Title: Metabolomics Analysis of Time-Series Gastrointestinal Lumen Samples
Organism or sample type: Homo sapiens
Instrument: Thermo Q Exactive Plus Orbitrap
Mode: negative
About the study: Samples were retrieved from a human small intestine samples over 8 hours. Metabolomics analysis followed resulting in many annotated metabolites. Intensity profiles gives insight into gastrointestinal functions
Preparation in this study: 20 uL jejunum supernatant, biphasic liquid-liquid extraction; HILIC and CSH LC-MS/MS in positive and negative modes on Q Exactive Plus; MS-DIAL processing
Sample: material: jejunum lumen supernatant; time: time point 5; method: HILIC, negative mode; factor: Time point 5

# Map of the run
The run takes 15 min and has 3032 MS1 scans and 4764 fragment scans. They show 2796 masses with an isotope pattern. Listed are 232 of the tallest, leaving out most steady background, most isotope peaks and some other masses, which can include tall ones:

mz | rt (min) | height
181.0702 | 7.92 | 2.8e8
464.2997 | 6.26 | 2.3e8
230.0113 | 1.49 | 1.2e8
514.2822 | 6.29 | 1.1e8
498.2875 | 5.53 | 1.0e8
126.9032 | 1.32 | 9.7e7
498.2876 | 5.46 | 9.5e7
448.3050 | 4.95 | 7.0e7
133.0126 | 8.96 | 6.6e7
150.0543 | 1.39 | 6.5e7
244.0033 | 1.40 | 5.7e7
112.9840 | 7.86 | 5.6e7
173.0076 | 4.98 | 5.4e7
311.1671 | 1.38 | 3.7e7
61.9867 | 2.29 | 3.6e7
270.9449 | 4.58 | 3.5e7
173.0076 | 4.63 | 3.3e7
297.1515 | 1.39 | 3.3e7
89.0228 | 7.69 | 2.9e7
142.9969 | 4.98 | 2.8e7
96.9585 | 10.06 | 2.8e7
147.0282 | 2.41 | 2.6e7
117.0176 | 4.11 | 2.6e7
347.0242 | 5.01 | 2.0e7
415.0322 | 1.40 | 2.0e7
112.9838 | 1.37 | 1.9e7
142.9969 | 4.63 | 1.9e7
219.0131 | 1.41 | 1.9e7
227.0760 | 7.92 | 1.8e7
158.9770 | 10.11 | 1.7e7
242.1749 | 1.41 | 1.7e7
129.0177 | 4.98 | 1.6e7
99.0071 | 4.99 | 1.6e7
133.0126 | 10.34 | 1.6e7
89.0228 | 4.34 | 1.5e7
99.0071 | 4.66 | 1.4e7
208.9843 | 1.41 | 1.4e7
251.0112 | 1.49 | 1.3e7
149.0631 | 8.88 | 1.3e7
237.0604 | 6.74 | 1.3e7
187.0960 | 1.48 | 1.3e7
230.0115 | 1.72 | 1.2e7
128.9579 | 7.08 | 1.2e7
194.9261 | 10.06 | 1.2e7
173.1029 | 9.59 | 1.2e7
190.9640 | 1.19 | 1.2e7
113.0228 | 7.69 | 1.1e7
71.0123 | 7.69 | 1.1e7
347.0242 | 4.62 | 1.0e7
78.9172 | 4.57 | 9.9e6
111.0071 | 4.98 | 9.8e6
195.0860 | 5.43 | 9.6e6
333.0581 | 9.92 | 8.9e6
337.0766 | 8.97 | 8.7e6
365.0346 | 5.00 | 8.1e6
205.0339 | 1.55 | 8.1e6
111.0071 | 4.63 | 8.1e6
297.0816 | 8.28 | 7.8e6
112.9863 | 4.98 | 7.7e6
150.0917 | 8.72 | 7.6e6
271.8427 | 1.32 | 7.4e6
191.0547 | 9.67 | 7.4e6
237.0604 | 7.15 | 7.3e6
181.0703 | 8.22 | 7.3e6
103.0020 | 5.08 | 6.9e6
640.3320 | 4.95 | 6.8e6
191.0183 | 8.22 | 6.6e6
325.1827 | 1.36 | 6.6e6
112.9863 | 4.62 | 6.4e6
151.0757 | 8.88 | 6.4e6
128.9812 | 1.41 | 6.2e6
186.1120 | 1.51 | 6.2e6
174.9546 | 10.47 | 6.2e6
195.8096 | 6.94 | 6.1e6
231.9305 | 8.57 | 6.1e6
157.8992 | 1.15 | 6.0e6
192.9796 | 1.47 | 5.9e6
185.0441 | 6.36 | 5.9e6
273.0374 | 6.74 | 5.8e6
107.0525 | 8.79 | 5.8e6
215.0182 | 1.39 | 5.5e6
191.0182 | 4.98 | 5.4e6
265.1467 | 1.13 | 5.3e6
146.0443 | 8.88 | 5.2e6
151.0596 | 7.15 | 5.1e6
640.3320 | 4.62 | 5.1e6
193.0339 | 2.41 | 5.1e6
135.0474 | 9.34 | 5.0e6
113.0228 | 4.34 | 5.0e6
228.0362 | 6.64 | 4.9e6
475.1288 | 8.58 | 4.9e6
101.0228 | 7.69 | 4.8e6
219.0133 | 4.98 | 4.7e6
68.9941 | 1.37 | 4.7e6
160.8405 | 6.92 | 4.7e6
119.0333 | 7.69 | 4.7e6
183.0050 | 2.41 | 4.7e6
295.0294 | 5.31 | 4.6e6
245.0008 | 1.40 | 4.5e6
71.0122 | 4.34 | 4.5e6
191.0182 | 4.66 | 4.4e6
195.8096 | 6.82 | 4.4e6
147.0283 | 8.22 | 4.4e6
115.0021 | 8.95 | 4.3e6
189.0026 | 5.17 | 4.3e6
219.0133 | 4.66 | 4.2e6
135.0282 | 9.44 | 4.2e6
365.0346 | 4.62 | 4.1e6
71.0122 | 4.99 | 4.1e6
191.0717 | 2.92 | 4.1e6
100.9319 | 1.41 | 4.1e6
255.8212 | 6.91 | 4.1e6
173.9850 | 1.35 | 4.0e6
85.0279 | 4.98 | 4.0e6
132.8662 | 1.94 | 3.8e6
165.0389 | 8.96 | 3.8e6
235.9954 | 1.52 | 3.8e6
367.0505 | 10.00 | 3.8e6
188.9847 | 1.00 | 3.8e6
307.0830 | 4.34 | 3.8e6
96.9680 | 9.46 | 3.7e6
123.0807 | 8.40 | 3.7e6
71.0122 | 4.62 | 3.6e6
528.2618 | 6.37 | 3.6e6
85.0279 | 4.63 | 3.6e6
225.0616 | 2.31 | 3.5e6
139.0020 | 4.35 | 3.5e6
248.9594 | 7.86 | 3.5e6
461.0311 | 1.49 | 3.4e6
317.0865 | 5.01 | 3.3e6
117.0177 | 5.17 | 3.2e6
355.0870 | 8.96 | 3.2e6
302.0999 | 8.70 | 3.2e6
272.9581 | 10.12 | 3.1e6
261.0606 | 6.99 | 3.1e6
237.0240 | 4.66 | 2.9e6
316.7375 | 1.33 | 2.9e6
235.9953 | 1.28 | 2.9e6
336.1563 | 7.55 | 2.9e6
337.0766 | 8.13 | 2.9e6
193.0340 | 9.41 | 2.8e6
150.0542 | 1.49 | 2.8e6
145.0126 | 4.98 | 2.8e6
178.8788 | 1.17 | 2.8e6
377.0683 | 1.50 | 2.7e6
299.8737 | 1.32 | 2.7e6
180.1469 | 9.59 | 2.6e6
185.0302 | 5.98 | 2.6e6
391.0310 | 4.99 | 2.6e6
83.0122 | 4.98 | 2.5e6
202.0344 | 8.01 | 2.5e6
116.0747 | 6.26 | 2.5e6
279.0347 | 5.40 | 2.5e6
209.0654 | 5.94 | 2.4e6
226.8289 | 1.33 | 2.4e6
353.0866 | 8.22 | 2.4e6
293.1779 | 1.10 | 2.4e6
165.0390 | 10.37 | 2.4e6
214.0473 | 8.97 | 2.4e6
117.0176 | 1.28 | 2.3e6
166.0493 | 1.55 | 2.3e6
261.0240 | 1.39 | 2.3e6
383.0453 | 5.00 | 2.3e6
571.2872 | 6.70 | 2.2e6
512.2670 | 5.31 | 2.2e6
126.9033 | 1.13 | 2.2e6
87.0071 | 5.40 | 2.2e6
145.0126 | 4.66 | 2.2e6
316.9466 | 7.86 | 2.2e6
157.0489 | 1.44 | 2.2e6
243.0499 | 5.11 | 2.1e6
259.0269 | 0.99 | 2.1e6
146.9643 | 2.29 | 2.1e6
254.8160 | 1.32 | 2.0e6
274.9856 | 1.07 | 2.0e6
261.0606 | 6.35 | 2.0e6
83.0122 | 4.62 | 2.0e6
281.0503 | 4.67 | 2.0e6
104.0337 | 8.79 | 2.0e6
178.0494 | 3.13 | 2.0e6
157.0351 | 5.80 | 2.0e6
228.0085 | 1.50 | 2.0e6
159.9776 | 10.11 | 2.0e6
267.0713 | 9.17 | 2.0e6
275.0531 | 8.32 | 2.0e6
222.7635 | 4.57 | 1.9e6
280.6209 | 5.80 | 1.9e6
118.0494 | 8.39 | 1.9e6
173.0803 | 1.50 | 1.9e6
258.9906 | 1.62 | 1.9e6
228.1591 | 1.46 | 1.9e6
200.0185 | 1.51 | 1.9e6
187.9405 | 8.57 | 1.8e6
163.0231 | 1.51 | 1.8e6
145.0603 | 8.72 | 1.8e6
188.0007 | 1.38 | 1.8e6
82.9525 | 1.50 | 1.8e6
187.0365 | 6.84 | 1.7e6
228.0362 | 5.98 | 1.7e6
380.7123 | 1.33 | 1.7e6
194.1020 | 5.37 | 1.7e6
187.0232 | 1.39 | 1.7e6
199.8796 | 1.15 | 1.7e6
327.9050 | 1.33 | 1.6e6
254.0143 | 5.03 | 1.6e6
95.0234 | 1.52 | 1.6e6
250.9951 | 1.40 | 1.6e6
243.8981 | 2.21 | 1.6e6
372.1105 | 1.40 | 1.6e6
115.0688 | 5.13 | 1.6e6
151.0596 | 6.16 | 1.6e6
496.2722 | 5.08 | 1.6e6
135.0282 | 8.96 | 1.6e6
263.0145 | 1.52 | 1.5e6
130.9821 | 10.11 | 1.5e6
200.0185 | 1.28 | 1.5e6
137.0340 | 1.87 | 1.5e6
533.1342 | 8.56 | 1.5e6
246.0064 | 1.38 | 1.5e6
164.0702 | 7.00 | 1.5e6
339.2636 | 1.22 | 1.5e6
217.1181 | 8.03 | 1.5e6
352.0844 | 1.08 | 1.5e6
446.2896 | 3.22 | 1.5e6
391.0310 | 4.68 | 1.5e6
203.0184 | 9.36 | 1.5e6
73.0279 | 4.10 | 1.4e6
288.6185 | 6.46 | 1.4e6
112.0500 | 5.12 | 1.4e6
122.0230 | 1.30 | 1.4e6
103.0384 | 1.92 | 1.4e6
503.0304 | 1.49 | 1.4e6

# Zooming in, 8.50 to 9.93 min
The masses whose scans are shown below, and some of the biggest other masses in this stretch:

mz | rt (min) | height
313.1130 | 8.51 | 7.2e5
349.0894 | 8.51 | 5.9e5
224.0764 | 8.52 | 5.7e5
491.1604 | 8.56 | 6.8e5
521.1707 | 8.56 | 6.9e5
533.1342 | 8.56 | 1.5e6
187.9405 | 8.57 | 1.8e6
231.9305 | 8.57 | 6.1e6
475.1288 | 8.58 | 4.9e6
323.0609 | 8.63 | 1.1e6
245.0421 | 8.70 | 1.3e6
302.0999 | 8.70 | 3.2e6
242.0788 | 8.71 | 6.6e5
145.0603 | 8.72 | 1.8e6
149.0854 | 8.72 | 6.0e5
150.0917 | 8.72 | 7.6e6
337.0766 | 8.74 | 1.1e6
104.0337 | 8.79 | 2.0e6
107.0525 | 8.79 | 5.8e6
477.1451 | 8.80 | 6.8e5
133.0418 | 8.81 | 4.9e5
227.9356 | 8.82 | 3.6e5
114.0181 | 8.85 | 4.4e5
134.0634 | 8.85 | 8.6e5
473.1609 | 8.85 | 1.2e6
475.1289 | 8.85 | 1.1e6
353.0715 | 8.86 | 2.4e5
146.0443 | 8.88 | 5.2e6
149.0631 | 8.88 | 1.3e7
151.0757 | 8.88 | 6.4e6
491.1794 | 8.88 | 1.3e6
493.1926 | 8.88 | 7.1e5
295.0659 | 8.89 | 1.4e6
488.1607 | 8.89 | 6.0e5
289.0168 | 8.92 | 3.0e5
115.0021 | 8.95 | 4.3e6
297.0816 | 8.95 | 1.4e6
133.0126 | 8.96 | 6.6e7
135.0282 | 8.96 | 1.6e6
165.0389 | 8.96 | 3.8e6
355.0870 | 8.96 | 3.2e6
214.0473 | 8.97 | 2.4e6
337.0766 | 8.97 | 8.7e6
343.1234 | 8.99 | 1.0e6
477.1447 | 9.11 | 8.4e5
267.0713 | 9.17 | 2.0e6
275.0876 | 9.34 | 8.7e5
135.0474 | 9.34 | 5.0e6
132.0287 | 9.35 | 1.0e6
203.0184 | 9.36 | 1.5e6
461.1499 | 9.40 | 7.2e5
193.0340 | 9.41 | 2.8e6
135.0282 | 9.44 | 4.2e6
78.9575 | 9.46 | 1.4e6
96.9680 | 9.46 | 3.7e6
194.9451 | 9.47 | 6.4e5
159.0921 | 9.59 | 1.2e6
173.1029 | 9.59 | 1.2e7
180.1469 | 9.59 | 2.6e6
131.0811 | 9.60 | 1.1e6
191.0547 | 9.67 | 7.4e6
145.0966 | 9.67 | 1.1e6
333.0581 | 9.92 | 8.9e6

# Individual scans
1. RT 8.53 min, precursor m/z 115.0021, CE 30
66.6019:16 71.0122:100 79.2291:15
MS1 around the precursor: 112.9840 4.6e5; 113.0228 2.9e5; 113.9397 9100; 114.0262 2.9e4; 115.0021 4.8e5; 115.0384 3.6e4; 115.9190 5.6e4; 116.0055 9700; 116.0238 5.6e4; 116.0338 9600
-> Ion C4H3O4-, likely [M-H]- of C4H4O4; structure open. This scan alone may not settle the call.
Peak assignments: 71.0122 C3H3O2- (loss of CO2)
Possible structures for C4H4O4 [M-H]- (probability): Fumaric acid, O=C(O)C=CC(=O)O (33%); 3-hydroxy-4-oxobut-2-enoic acid, O=CC(O)=CC(=O)O (3%); 2-methyl-3-oxooxirane-2-carboxylic acid, CC1(C(=O)O)OC1=O (3%); not listed (61%)

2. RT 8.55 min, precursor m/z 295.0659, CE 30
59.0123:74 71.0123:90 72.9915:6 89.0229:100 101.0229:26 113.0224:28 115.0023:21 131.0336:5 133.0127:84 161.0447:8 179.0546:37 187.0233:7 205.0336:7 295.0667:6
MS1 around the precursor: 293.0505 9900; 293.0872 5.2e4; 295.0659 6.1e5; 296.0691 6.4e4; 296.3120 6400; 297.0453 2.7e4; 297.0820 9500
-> Composition C10H15O10-; not identified further.
Peak assignments: 59.0123 C2H3O2-; 71.0123 C3H3O2-; 72.9915 C2HO3-; 89.0229 C3H5O3-; 101.0229 C4H5O3- (loss of C6H10O7); 113.0224 C5H5O3- (loss of C5H10O7); 115.0023 C4H3O4- (loss of C6H12O6); 131.0336 C5H7O4- (loss of C5H8O6); 133.0127 C4H5O5- (loss of C6H10O5); 161.0447 C6H9O5- (loss of C4H6O5); 179.0546 C6H11O6- (loss of C4H4O4); 187.0233 C7H7O6- (loss of C3H8O4); 205.0336 C7H9O7- (loss of C3H6O3); 295.0667 C10H15O10- (precursor)

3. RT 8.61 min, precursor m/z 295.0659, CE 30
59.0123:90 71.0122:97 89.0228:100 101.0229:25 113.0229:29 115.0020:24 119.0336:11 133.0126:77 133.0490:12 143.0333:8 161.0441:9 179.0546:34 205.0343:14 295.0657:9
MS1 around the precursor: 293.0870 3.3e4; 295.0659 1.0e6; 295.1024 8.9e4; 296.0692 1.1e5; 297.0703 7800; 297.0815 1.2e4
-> Composition C10H15O10-; not identified further.
Peak assignments: 59.0123 C2H3O2-; 71.0122 C3H3O2-; 89.0228 C3H5O3-; 101.0229 C4H5O3- (loss of C6H10O7); 113.0229 C5H5O3- (loss of C5H10O7); 115.0020 C4H3O4- (loss of C6H12O6); 119.0336 C4H7O4- (loss of C6H8O6); 133.0126 C4H5O5- (loss of C6H10O5); 133.0490 C5H9O4- (loss of C5H6O6); 143.0333 C6H7O4- (loss of C4H8O6); 161.0441 C6H9O5- (loss of C4H6O5); 179.0546 C6H11O6- (loss of C4H4O4); 205.0343 C7H9O7- (loss of C3H6O3); 295.0657 C10H15O10- (precursor)

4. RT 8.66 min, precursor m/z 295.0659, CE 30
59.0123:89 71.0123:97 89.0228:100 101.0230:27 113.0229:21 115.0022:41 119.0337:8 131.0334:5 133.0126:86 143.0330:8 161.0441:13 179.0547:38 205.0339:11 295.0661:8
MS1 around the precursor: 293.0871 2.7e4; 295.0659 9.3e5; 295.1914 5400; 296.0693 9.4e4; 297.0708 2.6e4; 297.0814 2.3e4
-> Composition C10H15O10-; not identified further.
Peak assignments: 59.0123 C2H3O2-; 71.0123 C3H3O2-; 89.0228 C3H5O3-; 101.0230 C4H5O3- (loss of C6H10O7); 113.0229 C5H5O3- (loss of C5H10O7); 115.0022 C4H3O4- (loss of C6H12O6); 119.0337 C4H7O4- (loss of C6H8O6); 131.0334 C5H7O4- (loss of C5H8O6); 133.0126 C4H5O5- (loss of C6H10O5); 143.0330 C6H7O4- (loss of C4H8O6); 161.0441 C6H9O5- (loss of C4H6O5); 179.0547 C6H11O6- (loss of C4H4O4); 205.0339 C7H9O7- (loss of C3H6O3); 295.0661 C10H15O10- (precursor)

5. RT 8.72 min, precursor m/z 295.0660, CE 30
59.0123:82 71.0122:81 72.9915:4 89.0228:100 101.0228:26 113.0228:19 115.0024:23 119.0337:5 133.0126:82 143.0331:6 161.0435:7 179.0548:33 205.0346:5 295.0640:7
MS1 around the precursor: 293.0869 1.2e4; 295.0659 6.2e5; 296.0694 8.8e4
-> Composition C10H15O10-; not identified further.
Peak assignments: 59.0123 C2H3O2-; 71.0122 C3H3O2-; 89.0228 C3H5O3-; 101.0228 C4H5O3- (loss of C6H10O7); 113.0228 C5H5O3- (loss of C5H10O7); 115.0024 C4H3O4- (loss of C6H12O6); 119.0337 C4H7O4- (loss of C6H8O6); 133.0126 C4H5O5- (loss of C6H10O5); 143.0331 C6H7O4- (loss of C4H8O6); 161.0435 C6H9O5- (loss of C4H6O5); 179.0548 C6H11O6- (loss of C4H4O4); 205.0346 C7H9O7- (loss of C3H6O3); 295.0640 C10H15O10- (precursor)

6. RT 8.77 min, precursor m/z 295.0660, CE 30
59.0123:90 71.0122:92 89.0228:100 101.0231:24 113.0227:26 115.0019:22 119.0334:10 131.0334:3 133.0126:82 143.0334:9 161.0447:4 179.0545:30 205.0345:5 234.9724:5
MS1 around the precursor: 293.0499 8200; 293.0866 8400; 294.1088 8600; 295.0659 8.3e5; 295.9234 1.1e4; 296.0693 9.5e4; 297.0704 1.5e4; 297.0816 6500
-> Composition C10H15O10-; not identified further.
Peak assignments: 59.0123 C2H3O2-; 71.0122 C3H3O2-; 89.0228 C3H5O3-; 101.0231 C4H5O3- (loss of C6H10O7); 113.0227 C5H5O3- (loss of C5H10O7); 115.0019 C4H3O4- (loss of C6H12O6); 119.0334 C4H7O4- (loss of C6H8O6); 133.0126 C4H5O5- (loss of C6H10O5); 143.0334 C6H7O4- (loss of C4H8O6); 179.0545 C6H11O6- (loss of C4H4O4); 205.0345 C7H9O7- (loss of C3H6O3)

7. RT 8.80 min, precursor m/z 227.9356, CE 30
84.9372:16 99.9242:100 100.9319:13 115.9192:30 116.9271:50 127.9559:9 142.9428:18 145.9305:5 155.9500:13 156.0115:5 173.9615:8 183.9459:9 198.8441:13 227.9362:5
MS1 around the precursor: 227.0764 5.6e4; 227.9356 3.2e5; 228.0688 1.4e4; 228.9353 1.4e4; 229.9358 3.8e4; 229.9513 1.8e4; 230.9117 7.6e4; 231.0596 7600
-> Likely inorganic or metal-containing ion.

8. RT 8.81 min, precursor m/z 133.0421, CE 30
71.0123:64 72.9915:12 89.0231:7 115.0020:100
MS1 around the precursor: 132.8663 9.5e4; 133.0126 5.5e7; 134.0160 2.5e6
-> Formula: undetermined. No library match. The spectrum may be mixed.

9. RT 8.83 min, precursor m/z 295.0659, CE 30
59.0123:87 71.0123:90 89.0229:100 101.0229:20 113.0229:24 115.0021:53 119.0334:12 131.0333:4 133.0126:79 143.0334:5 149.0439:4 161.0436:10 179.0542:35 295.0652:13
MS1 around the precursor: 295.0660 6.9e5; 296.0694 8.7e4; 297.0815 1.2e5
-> Composition C10H15O10-; not identified further.
Peak assignments: 59.0123 C2H3O2-; 71.0123 C3H3O2-; 89.0229 C3H5O3-; 101.0229 C4H5O3- (loss of C6H10O7); 113.0229 C5H5O3- (loss of C5H10O7); 115.0021 C4H3O4- (loss of C6H12O6); 119.0334 C4H7O4- (loss of C6H8O6); 131.0333 C5H7O4- (loss of C5H8O6); 133.0126 C4H5O5- (loss of C6H10O5); 143.0334 C6H7O4- (loss of C4H8O6); 161.0436 C6H9O5- (loss of C4H6O5); 179.0542 C6H11O6- (loss of C4H4O4); 295.0652 C10H15O10- (precursor)

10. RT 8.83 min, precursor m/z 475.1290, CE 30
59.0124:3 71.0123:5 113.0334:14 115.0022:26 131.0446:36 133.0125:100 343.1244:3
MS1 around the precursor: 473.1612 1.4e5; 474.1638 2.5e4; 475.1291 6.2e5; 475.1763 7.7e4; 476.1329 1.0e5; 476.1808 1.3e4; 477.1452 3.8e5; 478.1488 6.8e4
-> Best ion formula, uncertain: C16H27O16-.
Peak assignments: 71.0123 C3H3O2-; 115.0022 C4H3O4-; 133.0125 C4H5O5-

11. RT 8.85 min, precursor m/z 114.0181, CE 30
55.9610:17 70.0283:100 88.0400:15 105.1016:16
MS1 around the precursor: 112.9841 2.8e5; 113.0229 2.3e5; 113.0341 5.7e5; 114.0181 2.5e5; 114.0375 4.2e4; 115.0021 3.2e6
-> Ion C4H4NO3-, likely [M-H]- of C4H5NO3; structure open.
Peak assignments: 70.0283 C3H4NO- (loss of CO2)
Possible structures for C4H5NO3 [M-H]- (probability): Maleamic acid, NC(=O)C=CC(=O)O (41%); 4-oxoazetidine-2-carboxylic acid, O=C1CC(C(=O)O)N1 (4%); O=C(O)C(=O)N1CC1 (in silico) (3%); not listed (52%)

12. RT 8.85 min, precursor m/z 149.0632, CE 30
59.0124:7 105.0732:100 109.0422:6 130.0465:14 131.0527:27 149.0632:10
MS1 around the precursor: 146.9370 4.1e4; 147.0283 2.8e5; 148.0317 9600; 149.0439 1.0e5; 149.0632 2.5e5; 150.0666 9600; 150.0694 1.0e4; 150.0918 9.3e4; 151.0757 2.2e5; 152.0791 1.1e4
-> Best ion formula, uncertain: C6H13O2S-. This scan alone may not settle the call.
Peak assignments: 59.0124 C2H3O2- (loss of C4H10S); 105.0732 C5H13S- (loss of CO2); 131.0527 C6H11OS- (loss of H2O); 149.0632 C6H13O2S- (precursor)

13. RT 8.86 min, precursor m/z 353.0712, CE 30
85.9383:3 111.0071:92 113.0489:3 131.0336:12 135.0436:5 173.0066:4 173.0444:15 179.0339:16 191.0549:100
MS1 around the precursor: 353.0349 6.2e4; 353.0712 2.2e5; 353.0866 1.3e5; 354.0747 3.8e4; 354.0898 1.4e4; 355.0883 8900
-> Best ion formula, uncertain: C12H17O12-.
Peak assignments: 111.0071 C5H3O3-; 131.0336 C5H7O4-; 135.0436 C8H7O2-; 173.0444 C7H9O5- (loss of C5H8O7); 179.0339 C9H7O4-; 191.0549 C7H11O6- (loss of C5H6O6)

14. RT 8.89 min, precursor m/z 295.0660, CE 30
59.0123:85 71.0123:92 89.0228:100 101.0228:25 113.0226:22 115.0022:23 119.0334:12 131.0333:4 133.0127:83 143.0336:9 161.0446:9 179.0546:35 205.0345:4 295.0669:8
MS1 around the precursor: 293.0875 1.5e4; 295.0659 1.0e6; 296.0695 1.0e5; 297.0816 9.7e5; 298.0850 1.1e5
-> Composition C10H15O10-; not identified further.
Peak assignments: 59.0123 C2H3O2-; 71.0123 C3H3O2-; 89.0228 C3H5O3-; 101.0228 C4H5O3- (loss of C6H10O7); 113.0226 C5H5O3- (loss of C5H10O7); 115.0022 C4H3O4- (loss of C6H12O6); 119.0334 C4H7O4- (loss of C6H8O6); 133.0127 C4H5O5- (loss of C6H10O5); 143.0336 C6H7O4- (loss of C4H8O6); 161.0446 C6H9O5- (loss of C4H6O5); 179.0546 C6H11O6- (loss of C4H4O4); 205.0345 C7H9O7- (loss of C3H6O3); 295.0669 C10H15O10- (precursor)

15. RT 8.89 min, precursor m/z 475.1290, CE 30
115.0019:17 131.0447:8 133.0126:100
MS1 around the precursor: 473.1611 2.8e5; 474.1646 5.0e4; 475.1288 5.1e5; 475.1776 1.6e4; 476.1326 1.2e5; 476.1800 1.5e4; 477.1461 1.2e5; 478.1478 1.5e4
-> Best ion formula, uncertain: C16H27O16-.
Peak assignments: 115.0019 C4H3O4-; 133.0126 C4H5O5-

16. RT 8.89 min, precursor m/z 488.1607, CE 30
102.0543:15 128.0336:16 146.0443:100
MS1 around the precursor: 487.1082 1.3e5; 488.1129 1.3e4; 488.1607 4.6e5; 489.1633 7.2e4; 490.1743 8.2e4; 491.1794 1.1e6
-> Low-mass fragments fit 102.0543 C4H8NO2-. Formula: undetermined. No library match.

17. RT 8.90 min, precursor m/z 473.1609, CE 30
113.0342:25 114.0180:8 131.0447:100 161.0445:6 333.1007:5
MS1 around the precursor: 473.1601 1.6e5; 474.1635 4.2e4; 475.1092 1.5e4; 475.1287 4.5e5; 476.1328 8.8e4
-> Low-mass fragments fit 114.0180 C4H4NO3-. Formula: undetermined. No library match.

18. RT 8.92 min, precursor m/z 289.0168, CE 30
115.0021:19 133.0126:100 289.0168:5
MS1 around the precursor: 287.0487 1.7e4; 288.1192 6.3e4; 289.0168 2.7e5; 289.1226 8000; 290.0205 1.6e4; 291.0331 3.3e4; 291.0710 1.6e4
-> Best ion formula, uncertain: C10H9O10-.
Peak assignments: 115.0021 C4H3O4- (loss of C6H6O6); 133.0126 C4H5O5- (loss of C6H4O5); 289.0168 C10H9O10- (precursor)
Possible structures for C10H10O10 [M-H]- (probability): O=CCC1(O)CC(=O)OC(C(=O)O)CC(=O)OOC1=O (10%); 1,4,7,10,13-pentaoxacyclopentadecane-2,5,8,11,14-pentone, O=C1COC(=O)COC(=O)COC(=O)COC(=O)CO1 (4%); not listed (86%)

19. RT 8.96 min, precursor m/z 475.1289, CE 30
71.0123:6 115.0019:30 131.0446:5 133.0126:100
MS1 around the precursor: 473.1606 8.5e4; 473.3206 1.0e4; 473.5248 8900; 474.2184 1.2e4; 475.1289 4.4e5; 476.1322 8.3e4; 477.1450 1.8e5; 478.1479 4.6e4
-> Best ion formula, uncertain: C16H27O16-.
Peak assignments: 71.0123 C3H3O2-; 115.0019 C4H3O4-; 133.0126 C4H5O5-

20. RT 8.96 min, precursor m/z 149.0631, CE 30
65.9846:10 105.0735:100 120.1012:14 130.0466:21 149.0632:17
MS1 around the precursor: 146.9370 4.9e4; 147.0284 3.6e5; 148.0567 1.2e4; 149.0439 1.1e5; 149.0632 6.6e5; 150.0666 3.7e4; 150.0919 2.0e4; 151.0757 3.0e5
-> Best ion formula, uncertain: C6H13O2S-. This scan alone may not settle the call.
Peak assignments: 105.0735 C5H13S- (loss of CO2); 149.0632 C6H13O2S- (precursor)

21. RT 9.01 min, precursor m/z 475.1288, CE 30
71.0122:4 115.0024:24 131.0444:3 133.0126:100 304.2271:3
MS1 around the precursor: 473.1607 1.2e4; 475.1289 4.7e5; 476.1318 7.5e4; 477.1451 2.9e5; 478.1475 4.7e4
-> Best ion formula, uncertain: C16H27O16-.
Peak assignments: 71.0122 C3H3O2-; 115.0024 C4H3O4-; 133.0126 C4H5O5-

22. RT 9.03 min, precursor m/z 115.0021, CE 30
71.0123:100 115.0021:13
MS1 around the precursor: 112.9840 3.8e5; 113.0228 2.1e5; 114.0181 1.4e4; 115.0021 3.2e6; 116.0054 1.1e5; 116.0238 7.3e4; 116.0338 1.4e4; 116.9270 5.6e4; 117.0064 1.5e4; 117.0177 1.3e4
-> Ion C4H3O4-, likely [M-H]- of C4H4O4; structure open. This scan alone may not settle the call.
Peak assignments: 71.0123 C3H3O2- (loss of CO2); 115.0021 C4H3O4- (precursor)
Possible structures for C4H4O4 [M-H]- (probability): Fumaric acid, O=C(O)C=CC(=O)O (33%); 3-hydroxy-4-oxobut-2-enoic acid, O=CC(O)=CC(=O)O (3%); 2-methyl-3-oxooxirane-2-carboxylic acid, CC1(C(=O)O)OC1=O (3%); not listed (61%)

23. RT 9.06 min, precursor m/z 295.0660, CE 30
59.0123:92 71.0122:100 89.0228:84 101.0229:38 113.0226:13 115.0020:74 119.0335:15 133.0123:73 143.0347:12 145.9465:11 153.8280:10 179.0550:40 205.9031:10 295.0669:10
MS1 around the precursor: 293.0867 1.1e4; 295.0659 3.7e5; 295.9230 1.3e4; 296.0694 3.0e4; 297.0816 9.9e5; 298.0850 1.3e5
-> Composition C10H15O10-; not identified further.
Peak assignments: 59.0123 C2H3O2-; 71.0122 C3H3O2-; 89.0228 C3H5O3-; 101.0229 C4H5O3- (loss of C6H10O7); 113.0226 C5H5O3- (loss of C5H10O7); 115.0020 C4H3O4- (loss of C6H12O6); 119.0335 C4H7O4- (loss of C6H8O6); 133.0123 C4H5O5- (loss of C6H10O5); 143.0347 C6H7O4- (loss of C4H8O6); 179.0550 C6H11O6- (loss of C4H4O4); 295.0669 C10H15O10- (precursor)

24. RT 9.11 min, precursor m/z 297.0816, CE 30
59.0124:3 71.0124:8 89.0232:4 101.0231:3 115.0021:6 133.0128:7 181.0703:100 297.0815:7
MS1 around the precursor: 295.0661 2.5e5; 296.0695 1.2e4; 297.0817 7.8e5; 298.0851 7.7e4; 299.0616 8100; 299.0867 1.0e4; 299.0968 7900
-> Ion C10H17O10-, likely [M-H]- of C10H18O10; structure open.
Peak assignments: 71.0124 C3H3O2-; 115.0021 C4H3O4- (loss of C6H14O6); 133.0128 C4H5O5- (loss of C6H12O5); 181.0703 C6H13O6- (loss of C4H4O4); 297.0815 C10H17O10- (precursor)
Possible structures for C10H18O10 [M-H]- (probability): O=C(O)CC(OCC(O)C(O)C(O)C(O)CO)C(=O)O (25%); O=C(O)CC(O)C(=O)OCC(O)C(O)C(O)C(O)CO (22%); O=C(CC(O)C(=O)O)OCC(O)C(O)C(O)C(O)CO (11%); not listed (42%)

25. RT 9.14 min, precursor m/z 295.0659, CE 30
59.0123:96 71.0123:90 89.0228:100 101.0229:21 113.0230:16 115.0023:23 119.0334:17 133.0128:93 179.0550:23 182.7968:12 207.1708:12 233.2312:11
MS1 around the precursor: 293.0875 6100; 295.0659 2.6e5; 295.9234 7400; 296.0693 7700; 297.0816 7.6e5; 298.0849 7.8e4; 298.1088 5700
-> Composition C10H15O10-; not identified further.
Peak assignments: 59.0123 C2H3O2-; 71.0123 C3H3O2-; 89.0228 C3H5O3-; 101.0229 C4H5O3- (loss of C6H10O7); 113.0230 C5H5O3- (loss of C5H10O7); 115.0023 C4H3O4- (loss of C6H12O6); 119.0334 C4H7O4- (loss of C6H8O6); 133.0128 C4H5O5- (loss of C6H10O5); 179.0550 C6H11O6- (loss of C4H4O4)

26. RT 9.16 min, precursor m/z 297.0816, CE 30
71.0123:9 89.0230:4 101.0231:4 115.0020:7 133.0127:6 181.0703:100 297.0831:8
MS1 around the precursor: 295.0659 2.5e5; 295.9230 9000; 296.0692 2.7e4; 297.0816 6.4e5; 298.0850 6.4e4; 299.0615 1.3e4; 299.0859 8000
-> Ion C10H17O10-, likely [M-H]- of C10H18O10; structure open.
Peak assignments: 71.0123 C3H3O2-; 115.0020 C4H3O4- (loss of C6H14O6); 133.0127 C4H5O5- (loss of C6H12O5); 181.0703 C6H13O6- (loss of C4H4O4); 297.0831 C10H17O10- (precursor)
Possible structures for C10H18O10 [M-H]- (probability): O=C(O)CC(OCC(O)C(O)C(O)C(O)CO)C(=O)O (25%); O=C(O)CC(O)C(=O)OCC(O)C(O)C(O)C(O)CO (22%); O=C(CC(O)C(=O)O)OCC(O)C(O)C(O)C(O)CO (11%); not listed (42%)

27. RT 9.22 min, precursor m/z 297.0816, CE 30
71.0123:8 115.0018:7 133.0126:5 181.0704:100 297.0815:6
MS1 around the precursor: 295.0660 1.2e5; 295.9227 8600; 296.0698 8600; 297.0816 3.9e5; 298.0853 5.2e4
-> Ion C10H17O10-, likely [M-H]- of C10H18O10; structure open.
Peak assignments: 71.0123 C3H3O2-; 115.0018 C4H3O4- (loss of C6H14O6); 133.0126 C4H5O5- (loss of C6H12O5); 181.0704 C6H13O6- (loss of C4H4O4); 297.0815 C10H17O10- (precursor)
Possible structures for C10H18O10 [M-H]- (probability): O=C(O)CC(OCC(O)C(O)C(O)C(O)CO)C(=O)O (25%); O=C(O)CC(O)C(=O)OCC(O)C(O)C(O)C(O)CO (22%); O=C(CC(O)C(=O)O)OCC(O)C(O)C(O)C(O)CO (11%); not listed (42%)

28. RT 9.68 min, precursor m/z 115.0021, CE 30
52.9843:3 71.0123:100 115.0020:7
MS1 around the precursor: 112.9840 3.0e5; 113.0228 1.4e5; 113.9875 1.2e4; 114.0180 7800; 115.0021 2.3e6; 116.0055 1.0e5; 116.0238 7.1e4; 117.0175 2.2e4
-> Ion C4H3O4-, likely [M-H]- of C4H4O4; structure open.
Peak assignments: 71.0123 C3H3O2- (loss of CO2); 115.0020 C4H3O4- (precursor)
Possible structures for C4H4O4 [M-H]- (probability): Fumaric acid, O=C(O)C=CC(=O)O (41%); 2-oxooxetane-3-carboxylic acid, O=C(O)C1COC1=O (6%); 3-hydroxy-4-oxobut-2-enoic acid, O=CC(O)=CC(=O)O (4%); not listed (49%)

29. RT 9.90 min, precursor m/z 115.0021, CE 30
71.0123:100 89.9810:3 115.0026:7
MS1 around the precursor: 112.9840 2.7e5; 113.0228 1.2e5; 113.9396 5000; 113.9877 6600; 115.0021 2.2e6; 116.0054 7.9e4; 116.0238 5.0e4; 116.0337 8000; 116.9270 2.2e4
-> Ion C4H3O4-, likely [M-H]- of C4H4O4; structure open.
Peak assignments: 71.0123 C3H3O2- (loss of CO2); 115.0026 C4H3O4- (precursor)
Possible structures for C4H4O4 [M-H]- (probability): Fumaric acid, O=C(O)C=CC(=O)O (41%); 3-hydroxy-4-oxobut-2-enoic acid, O=CC(O)=CC(=O)O (3%); not listed (56%)

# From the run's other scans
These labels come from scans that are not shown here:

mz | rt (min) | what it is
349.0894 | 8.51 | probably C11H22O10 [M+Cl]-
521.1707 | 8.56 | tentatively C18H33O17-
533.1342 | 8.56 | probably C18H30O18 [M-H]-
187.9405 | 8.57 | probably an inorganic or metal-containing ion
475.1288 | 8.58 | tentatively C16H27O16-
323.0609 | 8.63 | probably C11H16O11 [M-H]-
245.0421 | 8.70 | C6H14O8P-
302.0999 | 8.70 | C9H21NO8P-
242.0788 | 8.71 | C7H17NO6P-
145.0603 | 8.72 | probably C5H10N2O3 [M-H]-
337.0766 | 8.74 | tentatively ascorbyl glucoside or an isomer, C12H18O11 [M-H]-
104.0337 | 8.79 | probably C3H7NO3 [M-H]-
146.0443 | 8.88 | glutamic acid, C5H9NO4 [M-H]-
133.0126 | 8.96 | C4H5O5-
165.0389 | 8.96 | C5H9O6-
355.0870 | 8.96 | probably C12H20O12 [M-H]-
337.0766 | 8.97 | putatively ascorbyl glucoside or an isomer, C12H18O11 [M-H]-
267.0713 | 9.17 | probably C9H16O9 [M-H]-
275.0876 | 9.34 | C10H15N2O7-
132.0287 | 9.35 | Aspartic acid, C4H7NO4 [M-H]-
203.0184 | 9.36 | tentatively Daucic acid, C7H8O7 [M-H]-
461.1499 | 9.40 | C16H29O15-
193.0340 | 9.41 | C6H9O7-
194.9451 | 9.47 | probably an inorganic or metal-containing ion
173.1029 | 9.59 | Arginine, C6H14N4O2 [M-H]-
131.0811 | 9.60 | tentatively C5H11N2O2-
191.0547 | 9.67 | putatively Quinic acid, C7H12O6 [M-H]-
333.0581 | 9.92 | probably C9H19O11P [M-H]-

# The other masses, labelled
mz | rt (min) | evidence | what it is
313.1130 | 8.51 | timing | probably [M-H]- of the molecule that gives 349.0894 (C11H22O10)
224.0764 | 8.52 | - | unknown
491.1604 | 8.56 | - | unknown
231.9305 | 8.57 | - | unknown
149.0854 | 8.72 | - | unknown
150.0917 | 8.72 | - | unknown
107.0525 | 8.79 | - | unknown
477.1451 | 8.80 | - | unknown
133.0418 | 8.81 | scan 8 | unknown
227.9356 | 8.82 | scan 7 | probably an inorganic or metal-containing ion
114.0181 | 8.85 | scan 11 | probably C4H5NO3 [M-H]-
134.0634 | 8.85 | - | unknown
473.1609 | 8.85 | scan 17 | unknown
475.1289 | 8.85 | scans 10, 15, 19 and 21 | tentatively C16H27O16-
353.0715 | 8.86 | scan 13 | tentatively C12H17O12-
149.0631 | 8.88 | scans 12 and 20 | tentatively C6H13O2S-
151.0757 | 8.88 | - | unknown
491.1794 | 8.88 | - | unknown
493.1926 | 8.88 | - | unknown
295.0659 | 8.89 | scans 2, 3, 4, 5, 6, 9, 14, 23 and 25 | C10H15O10-
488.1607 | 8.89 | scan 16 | unknown
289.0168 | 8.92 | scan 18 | tentatively C10H9O10-
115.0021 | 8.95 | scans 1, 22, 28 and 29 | probably C4H4O4 [M-H]-
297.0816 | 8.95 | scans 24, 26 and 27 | probably C10H18O10 [M-H]-
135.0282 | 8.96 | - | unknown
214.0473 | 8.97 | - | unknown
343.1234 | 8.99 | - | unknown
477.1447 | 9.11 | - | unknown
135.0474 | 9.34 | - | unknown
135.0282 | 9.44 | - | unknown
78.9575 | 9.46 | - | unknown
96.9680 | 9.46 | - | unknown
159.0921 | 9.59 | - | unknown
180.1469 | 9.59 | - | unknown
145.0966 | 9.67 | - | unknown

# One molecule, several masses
- At 8.51 min, 2 masses probably come from one molecule, C11H22O10: 349.0894 [M+Cl]- and 313.1130 [M-H]-.